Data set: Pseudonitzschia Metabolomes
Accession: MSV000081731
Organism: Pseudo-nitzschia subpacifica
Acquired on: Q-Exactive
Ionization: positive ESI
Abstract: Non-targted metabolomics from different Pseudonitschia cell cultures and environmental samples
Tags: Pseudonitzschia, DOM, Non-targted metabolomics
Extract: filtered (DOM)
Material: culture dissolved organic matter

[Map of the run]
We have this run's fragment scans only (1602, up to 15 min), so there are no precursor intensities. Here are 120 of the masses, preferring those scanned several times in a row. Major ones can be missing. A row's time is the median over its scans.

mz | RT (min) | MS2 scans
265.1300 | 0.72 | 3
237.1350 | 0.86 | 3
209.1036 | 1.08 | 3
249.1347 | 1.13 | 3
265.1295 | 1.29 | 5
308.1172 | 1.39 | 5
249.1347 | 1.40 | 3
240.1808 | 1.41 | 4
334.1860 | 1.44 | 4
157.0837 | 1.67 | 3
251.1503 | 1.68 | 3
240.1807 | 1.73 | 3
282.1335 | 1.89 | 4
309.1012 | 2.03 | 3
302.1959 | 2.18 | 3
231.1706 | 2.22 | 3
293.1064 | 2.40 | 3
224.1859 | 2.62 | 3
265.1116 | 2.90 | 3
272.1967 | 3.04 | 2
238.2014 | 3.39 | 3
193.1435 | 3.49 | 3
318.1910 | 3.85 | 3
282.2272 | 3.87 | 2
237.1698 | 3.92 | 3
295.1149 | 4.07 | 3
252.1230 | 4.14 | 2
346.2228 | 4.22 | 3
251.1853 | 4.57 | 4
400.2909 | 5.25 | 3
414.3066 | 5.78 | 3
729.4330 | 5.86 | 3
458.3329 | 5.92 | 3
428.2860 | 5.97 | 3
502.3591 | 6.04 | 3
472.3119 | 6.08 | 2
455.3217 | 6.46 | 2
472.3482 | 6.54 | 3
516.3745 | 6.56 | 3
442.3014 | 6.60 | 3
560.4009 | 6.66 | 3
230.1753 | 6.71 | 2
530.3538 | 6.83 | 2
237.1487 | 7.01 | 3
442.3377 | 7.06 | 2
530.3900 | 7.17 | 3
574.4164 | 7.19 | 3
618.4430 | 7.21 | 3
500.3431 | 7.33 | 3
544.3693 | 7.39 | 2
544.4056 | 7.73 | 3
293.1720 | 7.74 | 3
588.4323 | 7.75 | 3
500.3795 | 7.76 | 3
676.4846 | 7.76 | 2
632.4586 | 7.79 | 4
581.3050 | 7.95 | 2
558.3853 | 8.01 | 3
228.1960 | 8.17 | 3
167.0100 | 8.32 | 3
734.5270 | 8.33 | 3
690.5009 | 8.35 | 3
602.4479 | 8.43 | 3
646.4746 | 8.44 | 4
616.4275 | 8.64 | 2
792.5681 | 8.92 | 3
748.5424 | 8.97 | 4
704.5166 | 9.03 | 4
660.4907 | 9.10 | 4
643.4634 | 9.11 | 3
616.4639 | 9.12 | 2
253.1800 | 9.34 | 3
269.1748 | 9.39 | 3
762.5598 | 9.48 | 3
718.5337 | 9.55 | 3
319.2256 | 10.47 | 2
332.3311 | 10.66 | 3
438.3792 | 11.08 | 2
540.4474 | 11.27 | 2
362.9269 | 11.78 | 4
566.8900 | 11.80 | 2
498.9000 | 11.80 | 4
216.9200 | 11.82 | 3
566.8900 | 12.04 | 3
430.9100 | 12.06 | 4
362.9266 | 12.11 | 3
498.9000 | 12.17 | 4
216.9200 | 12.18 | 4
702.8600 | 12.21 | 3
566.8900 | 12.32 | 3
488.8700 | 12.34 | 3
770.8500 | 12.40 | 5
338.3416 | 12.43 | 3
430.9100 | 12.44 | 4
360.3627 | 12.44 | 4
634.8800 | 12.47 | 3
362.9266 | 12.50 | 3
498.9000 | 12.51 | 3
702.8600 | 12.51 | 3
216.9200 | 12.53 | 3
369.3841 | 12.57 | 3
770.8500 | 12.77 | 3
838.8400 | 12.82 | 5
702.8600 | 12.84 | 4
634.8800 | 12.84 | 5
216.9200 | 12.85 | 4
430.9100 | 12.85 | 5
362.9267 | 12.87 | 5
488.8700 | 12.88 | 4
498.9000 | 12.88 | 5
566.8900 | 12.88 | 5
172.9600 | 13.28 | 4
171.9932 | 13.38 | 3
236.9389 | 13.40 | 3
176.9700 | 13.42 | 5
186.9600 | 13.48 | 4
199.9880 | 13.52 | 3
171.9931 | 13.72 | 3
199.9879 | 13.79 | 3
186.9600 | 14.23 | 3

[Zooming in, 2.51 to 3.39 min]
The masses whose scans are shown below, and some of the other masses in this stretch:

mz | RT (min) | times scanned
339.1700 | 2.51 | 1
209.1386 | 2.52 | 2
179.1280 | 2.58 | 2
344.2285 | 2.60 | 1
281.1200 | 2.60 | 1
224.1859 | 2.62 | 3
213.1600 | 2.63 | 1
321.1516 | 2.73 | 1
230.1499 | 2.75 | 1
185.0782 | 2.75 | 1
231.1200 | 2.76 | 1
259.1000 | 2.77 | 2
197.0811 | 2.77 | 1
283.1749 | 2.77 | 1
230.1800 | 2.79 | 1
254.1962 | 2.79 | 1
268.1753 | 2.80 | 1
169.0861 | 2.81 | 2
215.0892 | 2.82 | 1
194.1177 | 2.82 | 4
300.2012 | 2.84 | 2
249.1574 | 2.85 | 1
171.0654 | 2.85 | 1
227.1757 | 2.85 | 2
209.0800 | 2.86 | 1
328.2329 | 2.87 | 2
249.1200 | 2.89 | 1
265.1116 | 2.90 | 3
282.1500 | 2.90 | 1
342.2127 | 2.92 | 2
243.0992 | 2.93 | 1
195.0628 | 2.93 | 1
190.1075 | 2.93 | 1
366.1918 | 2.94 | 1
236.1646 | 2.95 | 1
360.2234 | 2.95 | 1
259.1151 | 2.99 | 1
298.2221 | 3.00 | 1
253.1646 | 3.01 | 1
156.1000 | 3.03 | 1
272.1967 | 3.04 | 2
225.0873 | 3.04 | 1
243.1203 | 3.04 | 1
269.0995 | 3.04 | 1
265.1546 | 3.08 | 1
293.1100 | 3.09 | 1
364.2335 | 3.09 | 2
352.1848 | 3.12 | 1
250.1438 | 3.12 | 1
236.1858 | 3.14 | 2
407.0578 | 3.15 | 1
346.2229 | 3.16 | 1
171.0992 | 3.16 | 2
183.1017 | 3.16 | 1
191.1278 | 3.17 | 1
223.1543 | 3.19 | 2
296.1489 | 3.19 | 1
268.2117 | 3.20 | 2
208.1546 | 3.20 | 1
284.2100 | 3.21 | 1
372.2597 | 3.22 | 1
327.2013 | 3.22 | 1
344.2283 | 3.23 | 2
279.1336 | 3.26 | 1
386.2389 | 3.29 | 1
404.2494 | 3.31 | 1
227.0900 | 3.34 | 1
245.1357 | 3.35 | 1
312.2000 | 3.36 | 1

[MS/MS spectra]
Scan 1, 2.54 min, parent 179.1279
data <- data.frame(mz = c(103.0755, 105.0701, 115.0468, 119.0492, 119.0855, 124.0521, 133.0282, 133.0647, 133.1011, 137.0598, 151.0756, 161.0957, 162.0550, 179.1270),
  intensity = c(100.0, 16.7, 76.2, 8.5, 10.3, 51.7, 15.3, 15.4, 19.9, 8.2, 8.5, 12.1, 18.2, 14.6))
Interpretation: Ion C8H19O4+, likely [M+H]+ of C8H18O4; structure open. Much of the strong signal is not assigned to this ion.

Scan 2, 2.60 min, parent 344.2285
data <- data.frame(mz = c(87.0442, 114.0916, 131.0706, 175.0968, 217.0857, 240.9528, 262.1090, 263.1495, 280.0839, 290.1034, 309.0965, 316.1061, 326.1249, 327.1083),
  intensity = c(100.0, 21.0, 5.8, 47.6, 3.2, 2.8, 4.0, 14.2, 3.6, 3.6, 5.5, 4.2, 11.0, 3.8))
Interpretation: Best ion formula, uncertain: C14H34NO8+. Estimated probability 0.69.
Fragment ions: 263.1495 = C12H23O6+ | 175.0968 = C8H15O4+ | 131.0706 = C6H11O3+ | 87.0442 = C4H7O2+

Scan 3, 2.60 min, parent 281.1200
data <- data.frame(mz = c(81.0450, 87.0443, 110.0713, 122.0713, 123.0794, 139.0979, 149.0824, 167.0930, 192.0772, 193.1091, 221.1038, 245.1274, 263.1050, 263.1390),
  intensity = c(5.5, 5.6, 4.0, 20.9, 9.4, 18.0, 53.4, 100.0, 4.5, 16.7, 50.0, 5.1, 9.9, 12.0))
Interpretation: Low-mass fragments fit 167.0930 C7H11N4O+, 149.0824 C7H9N4+, 139.0979 C6H11N4+, 87.0443 C4H7O2+, 81.0450 C4H5N2+.

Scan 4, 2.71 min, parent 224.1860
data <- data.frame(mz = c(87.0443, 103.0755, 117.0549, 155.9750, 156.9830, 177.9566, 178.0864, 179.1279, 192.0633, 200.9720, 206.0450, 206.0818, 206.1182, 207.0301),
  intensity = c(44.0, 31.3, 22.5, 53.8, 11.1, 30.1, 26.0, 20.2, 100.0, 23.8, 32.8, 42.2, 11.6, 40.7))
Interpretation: Best ion formula, uncertain: C10H26NO4+. This spectrum alone may not be enough to confirm it.

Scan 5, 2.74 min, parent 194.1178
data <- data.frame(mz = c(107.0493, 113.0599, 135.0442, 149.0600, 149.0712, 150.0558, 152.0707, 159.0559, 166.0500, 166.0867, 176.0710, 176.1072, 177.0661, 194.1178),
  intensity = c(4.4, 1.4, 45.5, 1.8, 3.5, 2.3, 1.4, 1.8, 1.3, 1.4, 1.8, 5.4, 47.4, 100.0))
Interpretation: Ion C11H16NO2+, likely [M+H]+ of C11H15NO2; structure open. Estimated probability 0.87.
Fragment ions: 194.1178 = precursor | 176.1072 = C11H14NO+ (H2O lost) | 150.0558 = C8H8NO2+ (C3H8 lost) | 135.0442 = C8H7O2+ (C3H9N lost) | 107.0493 = C7H7O+ (C4H9NO lost)

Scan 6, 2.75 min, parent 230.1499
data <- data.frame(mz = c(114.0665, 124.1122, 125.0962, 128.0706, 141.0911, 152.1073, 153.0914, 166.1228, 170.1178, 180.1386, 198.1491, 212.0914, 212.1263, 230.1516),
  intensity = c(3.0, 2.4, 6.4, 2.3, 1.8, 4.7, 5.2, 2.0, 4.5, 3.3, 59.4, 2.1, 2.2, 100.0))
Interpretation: Low-mass fragments fit 170.1178 C9H16NO2+, 153.0914 C9H13O2+, 152.1073 C9H14NO+, 125.0962 C8H13O+, 114.0665 C4H8N3O+.

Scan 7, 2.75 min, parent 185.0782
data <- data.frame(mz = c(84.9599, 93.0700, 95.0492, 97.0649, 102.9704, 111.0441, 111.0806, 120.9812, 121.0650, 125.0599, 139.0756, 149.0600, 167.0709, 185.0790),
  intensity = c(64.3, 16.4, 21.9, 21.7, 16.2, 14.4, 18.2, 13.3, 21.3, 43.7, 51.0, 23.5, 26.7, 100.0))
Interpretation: Low-mass fragments fit 111.0441 C6H7O2+.

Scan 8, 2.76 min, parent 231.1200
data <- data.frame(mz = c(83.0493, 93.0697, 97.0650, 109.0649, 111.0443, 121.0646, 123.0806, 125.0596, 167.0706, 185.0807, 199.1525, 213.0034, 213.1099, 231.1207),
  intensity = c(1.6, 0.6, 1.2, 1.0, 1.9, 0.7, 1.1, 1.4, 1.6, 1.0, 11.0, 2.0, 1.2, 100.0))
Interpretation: Best ion formula, uncertain: C9H20NaO5+. This ion alone may not settle the call.

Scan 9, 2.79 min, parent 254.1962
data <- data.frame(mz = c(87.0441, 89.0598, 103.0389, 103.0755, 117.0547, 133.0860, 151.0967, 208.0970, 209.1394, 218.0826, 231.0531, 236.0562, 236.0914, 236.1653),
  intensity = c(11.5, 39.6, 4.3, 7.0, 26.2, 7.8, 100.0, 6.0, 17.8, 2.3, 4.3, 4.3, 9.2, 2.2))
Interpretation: Ion C11H28NO5+, likely [M+NH4]+ of C11H24O5; structure open. Estimated probability 0.88.
Fragment ions: 209.1394 = C9H21O5+ (C2H7N lost) | 151.0967 = C6H15O4+ | 133.0860 = C6H13O3+ | 117.0547 = C5H9O3+ | 103.0755 = C5H11O2+ | 103.0389 = C4H7O3+ | 89.0598 = C4H9O2+ | 87.0441 = C4H7O2+

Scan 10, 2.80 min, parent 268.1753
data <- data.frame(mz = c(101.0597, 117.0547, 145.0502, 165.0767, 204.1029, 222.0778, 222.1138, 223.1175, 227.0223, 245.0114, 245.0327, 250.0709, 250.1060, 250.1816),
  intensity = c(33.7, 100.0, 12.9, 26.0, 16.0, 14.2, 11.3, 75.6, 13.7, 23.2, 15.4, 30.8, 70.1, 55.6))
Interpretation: Ion C11H26NO6+, likely [M+NH4]+ of C11H22O6; structure open. Estimated probability 0.90. Likely class: Carboxylic acids and derivatives. This scan alone may not settle the call.
Fragment ions: 223.1175 = C9H19O6+ (C2H7N lost) | 165.0767 = C6H13O5+ | 145.0502 = C6H9O4+ | 117.0547 = C5H9O3+ | 101.0597 = C5H9O2+

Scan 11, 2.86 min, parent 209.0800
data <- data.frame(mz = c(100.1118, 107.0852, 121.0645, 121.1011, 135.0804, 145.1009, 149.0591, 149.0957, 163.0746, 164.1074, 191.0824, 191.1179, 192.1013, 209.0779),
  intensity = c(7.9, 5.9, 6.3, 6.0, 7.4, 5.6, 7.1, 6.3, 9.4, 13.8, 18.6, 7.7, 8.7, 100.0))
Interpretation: Mass differences fit CH2O2 to 163.0746, C2H4O2 to 149.0591, C2H2O3 to 135.0804. Low-mass fragments fit 135.0804 C9H11O+, 121.1011 C9H13+, 107.0852 C8H11+.

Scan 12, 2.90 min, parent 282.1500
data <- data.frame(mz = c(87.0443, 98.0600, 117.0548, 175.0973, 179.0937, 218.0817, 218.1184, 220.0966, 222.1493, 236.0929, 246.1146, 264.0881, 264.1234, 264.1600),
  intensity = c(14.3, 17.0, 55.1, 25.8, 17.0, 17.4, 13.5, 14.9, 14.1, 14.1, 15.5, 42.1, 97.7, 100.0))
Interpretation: Low-mass fragments fit 117.0548 C5H9O3+, 98.0600 C5H8NO+, 87.0443 C4H7O2+.

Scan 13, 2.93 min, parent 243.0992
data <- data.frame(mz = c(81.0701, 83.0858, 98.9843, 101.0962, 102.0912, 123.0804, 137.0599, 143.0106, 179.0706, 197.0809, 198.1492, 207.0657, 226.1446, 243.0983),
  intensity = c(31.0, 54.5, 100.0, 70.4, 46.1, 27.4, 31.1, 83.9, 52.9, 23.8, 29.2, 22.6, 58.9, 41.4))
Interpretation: [M+H]+ of C8H19O6P; best candidate, uncertain: 2-butoxyethyl 2-hydroxyethyl hydrogen phosphate, CCCCOCCOP(=O)(O)OCCO. Estimated probability 0.58. Likely class: Organic phosphoric acids and derivatives. This scan alone may not settle the call.
Fragment ions: 243.0983 = precursor | 143.0106 = C2H8O5P+ | 137.0599 = C8H9O2+ | 123.0804 = C8H11O+ | 101.0962 = C6H13O+ | 98.9843 = H4O4P+ | 83.0858 = C6H11+ | 81.0701 = C6H9+
Structure candidates for C8H19O6P [M+H]+, most likely first: 2-butoxyethyl 2-hydroxyethyl hydrogen phosphate, CCCCOCCOP(=O)(O)OCCO 0.58 | not listed 0.42

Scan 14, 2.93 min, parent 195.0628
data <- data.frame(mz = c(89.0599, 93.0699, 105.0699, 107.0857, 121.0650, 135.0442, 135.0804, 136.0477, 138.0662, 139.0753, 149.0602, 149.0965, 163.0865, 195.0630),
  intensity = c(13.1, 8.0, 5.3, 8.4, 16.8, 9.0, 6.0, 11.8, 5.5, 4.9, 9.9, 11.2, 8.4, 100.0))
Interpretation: Ion C8H12NaO4+, likely [M+Na]+ of C8H12O4; structure open. This ion alone may not settle the call. Estimated probability 0.91.
Fragment ions: 195.0630 = precursor | 135.0442 = C8H7O2+ | 121.0650 = C8H9O+ | 93.0699 = C7H9+ | 89.0599 = C4H9O2+

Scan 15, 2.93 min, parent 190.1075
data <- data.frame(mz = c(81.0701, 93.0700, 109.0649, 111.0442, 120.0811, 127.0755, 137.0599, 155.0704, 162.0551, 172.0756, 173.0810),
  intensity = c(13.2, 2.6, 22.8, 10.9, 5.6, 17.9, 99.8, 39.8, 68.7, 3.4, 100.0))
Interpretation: Elutes with scan 14, and the two masses fit one molecule, C8H12O4, as [M+Na]+ there and [M+NH4]+ here. So this ion is probably C8H16NO4+.
Fragment ions: 173.0810 = C8H13O4+ (NH3 lost) | 155.0704 = C8H11O3+ (H2O + NH3 lost) | 137.0599 = C8H9O2+ (2 H2O + NH3 lost) | 127.0755 = C7H11O2+ (CH5NO2 lost) | 111.0442 = C6H7O2+ | 109.0649 = C7H9O+ | 81.0701 = C6H9+

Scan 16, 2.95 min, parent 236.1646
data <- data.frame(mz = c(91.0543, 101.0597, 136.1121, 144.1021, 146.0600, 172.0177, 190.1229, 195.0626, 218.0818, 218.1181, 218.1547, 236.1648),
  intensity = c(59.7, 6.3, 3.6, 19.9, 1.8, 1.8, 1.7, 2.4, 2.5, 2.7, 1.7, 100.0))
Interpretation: Ion C14H22NO2+, likely [M]+ of C14H22NO2; structure open. Estimated probability 0.71.
Fragment ions: 236.1648 = precursor | 144.1021 = C7H14NO2+ (C7H8 lost) | 136.1121 = C9H14N+ | 101.0597 = C5H9O2+ | 91.0543 = C7H7+
Structure candidates for C14H22NO2 [M]+, most likely first: C[N+](C)(CCCCC(=O)O)Cc1ccccc1 (in silico) 0.17 | not listed 0.83

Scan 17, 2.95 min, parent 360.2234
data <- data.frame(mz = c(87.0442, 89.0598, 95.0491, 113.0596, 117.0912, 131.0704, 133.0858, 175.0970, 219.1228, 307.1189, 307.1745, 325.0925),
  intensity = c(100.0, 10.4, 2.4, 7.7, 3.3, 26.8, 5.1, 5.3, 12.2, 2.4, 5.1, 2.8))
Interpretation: Best ion formula, uncertain: C14H34NO9+. This ion alone may not settle the call. Estimated probability 0.72.
Fragment ions: 307.1745 = C14H27O7+ (2 H2O + NH3 lost) | 175.0970 = C8H15O4+ | 133.0858 = C6H13O3+ | 131.0704 = C6H11O3+ | 113.0596 = C6H9O2+ | 89.0598 = C4H9O2+ | 87.0442 = C4H7O2+

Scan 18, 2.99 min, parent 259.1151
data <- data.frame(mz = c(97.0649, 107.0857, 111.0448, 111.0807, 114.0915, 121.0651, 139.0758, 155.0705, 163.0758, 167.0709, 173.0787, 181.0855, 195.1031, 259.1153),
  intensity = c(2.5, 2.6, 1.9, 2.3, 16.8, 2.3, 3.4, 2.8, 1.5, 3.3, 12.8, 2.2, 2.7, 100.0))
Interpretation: Best ion formula, uncertain: C10H20NaO6+. This ion alone may not settle the call. Estimated probability 0.68.
Fragment ions: 259.1153 = precursor | 181.0855 = C10H13O3+ | 173.0787 = C6H14NaO4+ (C4H6O2 lost) | 167.0709 = C9H11O3+ | 163.0758 = C10H11O2+ | 155.0705 = C8H11O3+ | 139.0758 = C8H11O2+ | 121.0651 = C8H9O+ | 111.0807 = C7H11O+ | 111.0448 = C6H7O2+ | 107.0857 = C8H11+ | 97.0649 = C6H9O+

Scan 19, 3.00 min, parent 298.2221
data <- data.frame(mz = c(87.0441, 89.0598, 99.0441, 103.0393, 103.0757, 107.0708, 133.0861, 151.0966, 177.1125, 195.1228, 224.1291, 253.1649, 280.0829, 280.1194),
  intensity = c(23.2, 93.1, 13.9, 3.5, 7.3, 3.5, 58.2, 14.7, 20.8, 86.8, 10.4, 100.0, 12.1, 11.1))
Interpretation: Best ion formula, uncertain: C13H32NO6+. Estimated probability 0.61.
Fragment ions: 253.1649 = C11H25O6+ (C2H7N lost) | 195.1228 = C8H19O5+ | 151.0966 = C6H15O4+ | 133.0861 = C6H13O3+ | 103.0757 = C5H11O2+ | 99.0441 = C5H7O2+ | 89.0598 = C4H9O2+ | 87.0441 = C4H7O2+

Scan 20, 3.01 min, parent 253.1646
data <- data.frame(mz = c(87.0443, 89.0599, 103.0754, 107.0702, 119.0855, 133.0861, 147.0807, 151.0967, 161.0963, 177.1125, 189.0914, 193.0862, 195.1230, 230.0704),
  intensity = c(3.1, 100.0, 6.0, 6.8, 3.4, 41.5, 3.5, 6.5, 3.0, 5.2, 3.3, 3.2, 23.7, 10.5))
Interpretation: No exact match. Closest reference: Tetraethyleneglycol monobutyl ether, CCCCOCCOCCOCCOCCO ([M+H]+ 251.1853), shifted by +1.9793 (+O -CH2). That gives C11H24O6 ([M+H]+). The formula is firmer than the structure.
Fragment ions: 195.1230 = C8H19O5+ (C3H6O lost) | 177.1125 = C8H17O4+ (C3H8O2 lost) | 151.0967 = C6H15O4+ | 133.0861 = C6H13O3+ | 107.0702 = C4H11O3+ | 103.0754 = C5H11O2+ | 89.0599 = C4H9O2+ | 87.0443 = C4H7O2+

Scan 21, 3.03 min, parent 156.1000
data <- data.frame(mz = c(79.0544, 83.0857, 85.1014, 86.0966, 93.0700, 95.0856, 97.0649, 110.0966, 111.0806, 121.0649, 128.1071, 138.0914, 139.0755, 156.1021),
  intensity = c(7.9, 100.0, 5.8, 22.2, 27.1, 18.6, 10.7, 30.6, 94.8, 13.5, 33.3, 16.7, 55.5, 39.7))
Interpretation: Low-mass fragments fit 138.0914 C8H12NO+, 95.0856 C7H11+, 86.0966 C5H12N+, 85.1014 C6H13+. Commonly read as 86.0966 (leucine or isoleucine immonium), though other structures fit.

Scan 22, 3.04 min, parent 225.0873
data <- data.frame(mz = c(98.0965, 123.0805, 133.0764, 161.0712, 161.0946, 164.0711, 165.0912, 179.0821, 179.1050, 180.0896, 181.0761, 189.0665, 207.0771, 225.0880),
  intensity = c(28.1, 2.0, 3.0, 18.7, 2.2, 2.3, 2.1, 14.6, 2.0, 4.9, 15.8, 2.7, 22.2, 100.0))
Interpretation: Ion C10H13N2O4+, likely [M+H]+ of C10H12N2O4; structure open. Estimated probability 0.90.
Fragment ions: 225.0880 = precursor | 207.0771 = C10H11N2O3+ (H2O lost) | 189.0665 = C10H9N2O2+ (2 H2O lost) | 180.0896 = C9H12N2O2+• | 179.0821 = C9H11N2O2+ (CH2O2 lost) | 164.0711 = C9H10NO2+ (CH3NO2 lost) | 161.0712 = C9H9N2O+ (CH2O2 + H2O lost) | 133.0764 = C8H9N2+ (C2H4O4 lost) | 123.0805 = C8H11O+

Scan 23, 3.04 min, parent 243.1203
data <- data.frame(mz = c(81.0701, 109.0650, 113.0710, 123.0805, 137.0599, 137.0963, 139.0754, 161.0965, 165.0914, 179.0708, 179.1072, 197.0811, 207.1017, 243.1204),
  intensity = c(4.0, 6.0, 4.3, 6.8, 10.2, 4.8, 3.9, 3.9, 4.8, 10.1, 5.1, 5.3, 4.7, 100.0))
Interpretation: Low-mass fragments fit 113.0710 C5H9N2O+, 81.0701 C6H9+.

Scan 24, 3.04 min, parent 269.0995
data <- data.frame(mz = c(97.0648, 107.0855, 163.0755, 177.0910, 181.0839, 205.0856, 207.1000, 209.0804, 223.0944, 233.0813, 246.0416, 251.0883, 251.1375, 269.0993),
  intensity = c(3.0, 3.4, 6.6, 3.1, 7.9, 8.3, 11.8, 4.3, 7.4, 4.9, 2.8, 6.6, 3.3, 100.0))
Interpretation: Composition C11H18NaO6+; not identified further. Estimated probability 0.93.
Fragment ions: 269.0993 = precursor | 223.0944 = C10H16NaO4+ (CH2O2 lost) | 209.0804 = C11H13O4+ | 207.1000 = C10H16NaO3+ (CH2O3 lost) | 181.0839 = C8H14NaO3+ (C3H4O3 lost) | 177.0910 = C11H13O2+ | 163.0755 = C10H11O2+ | 107.0855 = C8H11+ | 97.0648 = C6H9O+

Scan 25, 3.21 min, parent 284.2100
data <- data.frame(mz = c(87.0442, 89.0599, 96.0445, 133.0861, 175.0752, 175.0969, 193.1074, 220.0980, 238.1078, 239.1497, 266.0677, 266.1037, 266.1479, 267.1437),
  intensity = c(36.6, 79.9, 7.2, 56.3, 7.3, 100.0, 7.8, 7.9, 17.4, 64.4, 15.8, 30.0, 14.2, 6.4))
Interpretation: No annotation.

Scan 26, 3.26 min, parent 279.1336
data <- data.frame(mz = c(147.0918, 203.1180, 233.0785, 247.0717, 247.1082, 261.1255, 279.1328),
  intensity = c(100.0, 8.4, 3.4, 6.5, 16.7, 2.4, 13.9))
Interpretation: [M+H]+ of C14H18N2O4; best candidate, uncertain: alpha-ribazole, Cc1cc2ncn(C3OC(CO)C(O)C3O)c2cc1C. Estimated probability 0.69. Likely class: Nucleoside and nucleotide analogues.
Fragment ions: 279.1328 = precursor | 247.1082 = C13H15N2O3+ (CH4O lost) | 203.1180 = C12H15N2O+ (C2H4O3 lost) | 147.0918 = C9H11N2+
Structure candidates for C14H18N2O4 [M+H]+, most likely first: alpha-ribazole, Cc1cc2ncn(C3OC(CO)C(O)C3O)c2cc1C 0.69 | not listed 0.31

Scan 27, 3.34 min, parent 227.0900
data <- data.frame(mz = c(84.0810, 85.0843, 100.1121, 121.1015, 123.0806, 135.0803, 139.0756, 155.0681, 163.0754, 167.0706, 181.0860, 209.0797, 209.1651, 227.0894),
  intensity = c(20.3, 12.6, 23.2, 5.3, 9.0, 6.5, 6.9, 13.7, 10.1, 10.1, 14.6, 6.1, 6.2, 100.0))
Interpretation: Mass differences fit H2O to 209.0797. Low-mass fragments fit 135.0803 C9H11O+, 123.0806 C8H11O+, 121.1015 C9H13+, 84.0810 C5H10N+. Commonly read as 84.0810 (lysine or pipecolate immonium), though other structures fit.

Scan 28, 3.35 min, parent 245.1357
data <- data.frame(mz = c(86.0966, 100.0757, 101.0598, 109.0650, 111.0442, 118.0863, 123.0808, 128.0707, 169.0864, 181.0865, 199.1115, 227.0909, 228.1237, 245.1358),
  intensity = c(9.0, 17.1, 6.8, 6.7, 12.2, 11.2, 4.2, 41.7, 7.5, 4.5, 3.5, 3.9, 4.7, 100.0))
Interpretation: Low-mass fragments fit 169.0864 C9H13O3+, 100.0757 C5H10NO+, 86.0966 C5H12N+. Commonly read as 86.0966 (leucine or isoleucine immonium), though other structures fit.

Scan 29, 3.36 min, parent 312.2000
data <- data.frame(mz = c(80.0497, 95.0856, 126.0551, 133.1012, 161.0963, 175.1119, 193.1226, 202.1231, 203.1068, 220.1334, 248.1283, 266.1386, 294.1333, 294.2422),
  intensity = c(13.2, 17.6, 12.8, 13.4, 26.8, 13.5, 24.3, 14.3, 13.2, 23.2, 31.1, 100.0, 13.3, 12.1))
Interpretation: Low-mass fragments fit 133.1012 C10H13+, 126.0551 C6H8NO2+, 95.0856 C7H11+, 80.0497 C5H6N+.

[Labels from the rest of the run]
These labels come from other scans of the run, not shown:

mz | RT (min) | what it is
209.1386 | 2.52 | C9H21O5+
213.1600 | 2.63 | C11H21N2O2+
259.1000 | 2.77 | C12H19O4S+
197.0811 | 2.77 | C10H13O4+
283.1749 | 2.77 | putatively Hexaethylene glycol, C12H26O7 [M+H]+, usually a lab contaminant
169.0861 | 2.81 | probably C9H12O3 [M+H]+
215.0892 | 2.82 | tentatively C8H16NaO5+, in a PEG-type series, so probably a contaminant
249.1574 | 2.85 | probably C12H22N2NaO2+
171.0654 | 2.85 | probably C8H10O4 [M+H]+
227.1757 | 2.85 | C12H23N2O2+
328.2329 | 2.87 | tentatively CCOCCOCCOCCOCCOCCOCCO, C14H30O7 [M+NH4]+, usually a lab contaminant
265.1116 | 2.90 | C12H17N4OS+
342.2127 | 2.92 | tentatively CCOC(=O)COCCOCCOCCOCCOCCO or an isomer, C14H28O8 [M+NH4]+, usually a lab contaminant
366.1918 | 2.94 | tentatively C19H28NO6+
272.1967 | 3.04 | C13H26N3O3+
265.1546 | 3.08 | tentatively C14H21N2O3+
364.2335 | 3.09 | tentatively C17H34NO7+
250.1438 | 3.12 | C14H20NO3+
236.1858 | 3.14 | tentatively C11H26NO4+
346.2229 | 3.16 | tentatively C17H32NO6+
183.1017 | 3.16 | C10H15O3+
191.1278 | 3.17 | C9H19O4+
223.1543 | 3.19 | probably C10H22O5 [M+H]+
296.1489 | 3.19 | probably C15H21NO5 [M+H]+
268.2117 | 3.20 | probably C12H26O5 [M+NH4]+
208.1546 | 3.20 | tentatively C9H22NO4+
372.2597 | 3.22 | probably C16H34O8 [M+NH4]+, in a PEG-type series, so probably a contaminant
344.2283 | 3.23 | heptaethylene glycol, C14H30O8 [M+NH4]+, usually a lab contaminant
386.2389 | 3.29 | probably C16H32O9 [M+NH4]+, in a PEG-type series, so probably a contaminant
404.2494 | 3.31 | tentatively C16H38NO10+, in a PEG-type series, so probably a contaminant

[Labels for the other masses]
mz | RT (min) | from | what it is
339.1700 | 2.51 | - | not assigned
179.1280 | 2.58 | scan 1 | probably C8H18O4 [M+H]+ (the spectrum may be mixed)
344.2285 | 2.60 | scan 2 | tentatively C14H34NO8+, in a PEG-type series, so probably a contaminant
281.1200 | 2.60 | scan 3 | not assigned
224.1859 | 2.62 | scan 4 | tentatively C10H26NO4+
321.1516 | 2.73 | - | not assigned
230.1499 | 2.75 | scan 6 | not assigned
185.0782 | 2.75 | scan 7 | not assigned
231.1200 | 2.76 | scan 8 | tentatively C9H20NaO5+
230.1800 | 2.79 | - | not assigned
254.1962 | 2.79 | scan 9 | probably C11H24O5 [M+NH4]+
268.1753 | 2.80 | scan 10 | probably C11H22O6 [M+NH4]+
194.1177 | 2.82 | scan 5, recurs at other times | probably C11H15NO2 [M+H]+ (perhaps background, or a peak's tail)
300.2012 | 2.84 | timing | probably [M+NH4]+ of the molecule that gives 283.1749 (putatively Hexaethylene glycol), usually a lab contaminant
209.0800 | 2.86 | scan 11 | not assigned
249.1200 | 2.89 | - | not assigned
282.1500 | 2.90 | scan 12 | not assigned
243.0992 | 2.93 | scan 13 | tentatively 2-butoxyethyl 2-hydroxyethyl hydrogen phosphate, C8H19O6P [M+H]+, usually a lab contaminant
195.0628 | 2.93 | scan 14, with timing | probably [M+Na]+ of the molecule that gives 190.1075 (C8H12O4)
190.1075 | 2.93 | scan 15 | probably C8H12O4 [M+NH4]+
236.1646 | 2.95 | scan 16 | probably C14H22NO2 [M]+
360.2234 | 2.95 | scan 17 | tentatively C14H34NO9+, in a PEG-type series, so probably a contaminant
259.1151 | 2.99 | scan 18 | tentatively C10H20NaO6+, in a PEG-type series, so probably a contaminant
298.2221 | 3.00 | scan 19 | tentatively C13H32NO6+
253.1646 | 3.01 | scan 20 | probably C11H24O6 [M+H]+
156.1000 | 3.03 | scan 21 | not assigned
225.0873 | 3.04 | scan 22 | probably C10H12N2O4 [M+H]+
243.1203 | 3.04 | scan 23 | not assigned
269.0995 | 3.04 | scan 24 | C11H18NaO6+
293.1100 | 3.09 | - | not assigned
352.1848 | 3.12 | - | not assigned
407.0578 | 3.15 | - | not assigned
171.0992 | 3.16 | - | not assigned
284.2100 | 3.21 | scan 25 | not assigned
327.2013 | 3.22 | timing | probably [M+H]+ of the molecule that gives 344.2283 (heptaethylene glycol), usually a lab contaminant
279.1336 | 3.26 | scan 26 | tentatively alpha-ribazole, C14H18N2O4 [M+H]+
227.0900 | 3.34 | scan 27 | not assigned
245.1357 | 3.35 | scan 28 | not assigned
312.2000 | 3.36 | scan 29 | not assigned

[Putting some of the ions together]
- At 2.77 min, 2 masses probably come from one molecule, putatively Hexaethylene glycol (C12H26O7), usually a lab contaminant: 283.1749 [M+H]+ and 300.2012 [M+NH4]+.
- At 2.93 min, 2 masses probably come from one molecule, C8H12O4: 190.1075 [M+NH4]+ and 195.0628 [M+Na]+.
- At 3.23 min, 2 masses probably come from one molecule, heptaethylene glycol (C14H30O8), usually a lab contaminant: 344.2283 [M+NH4]+ and 327.2013 [M+H]+.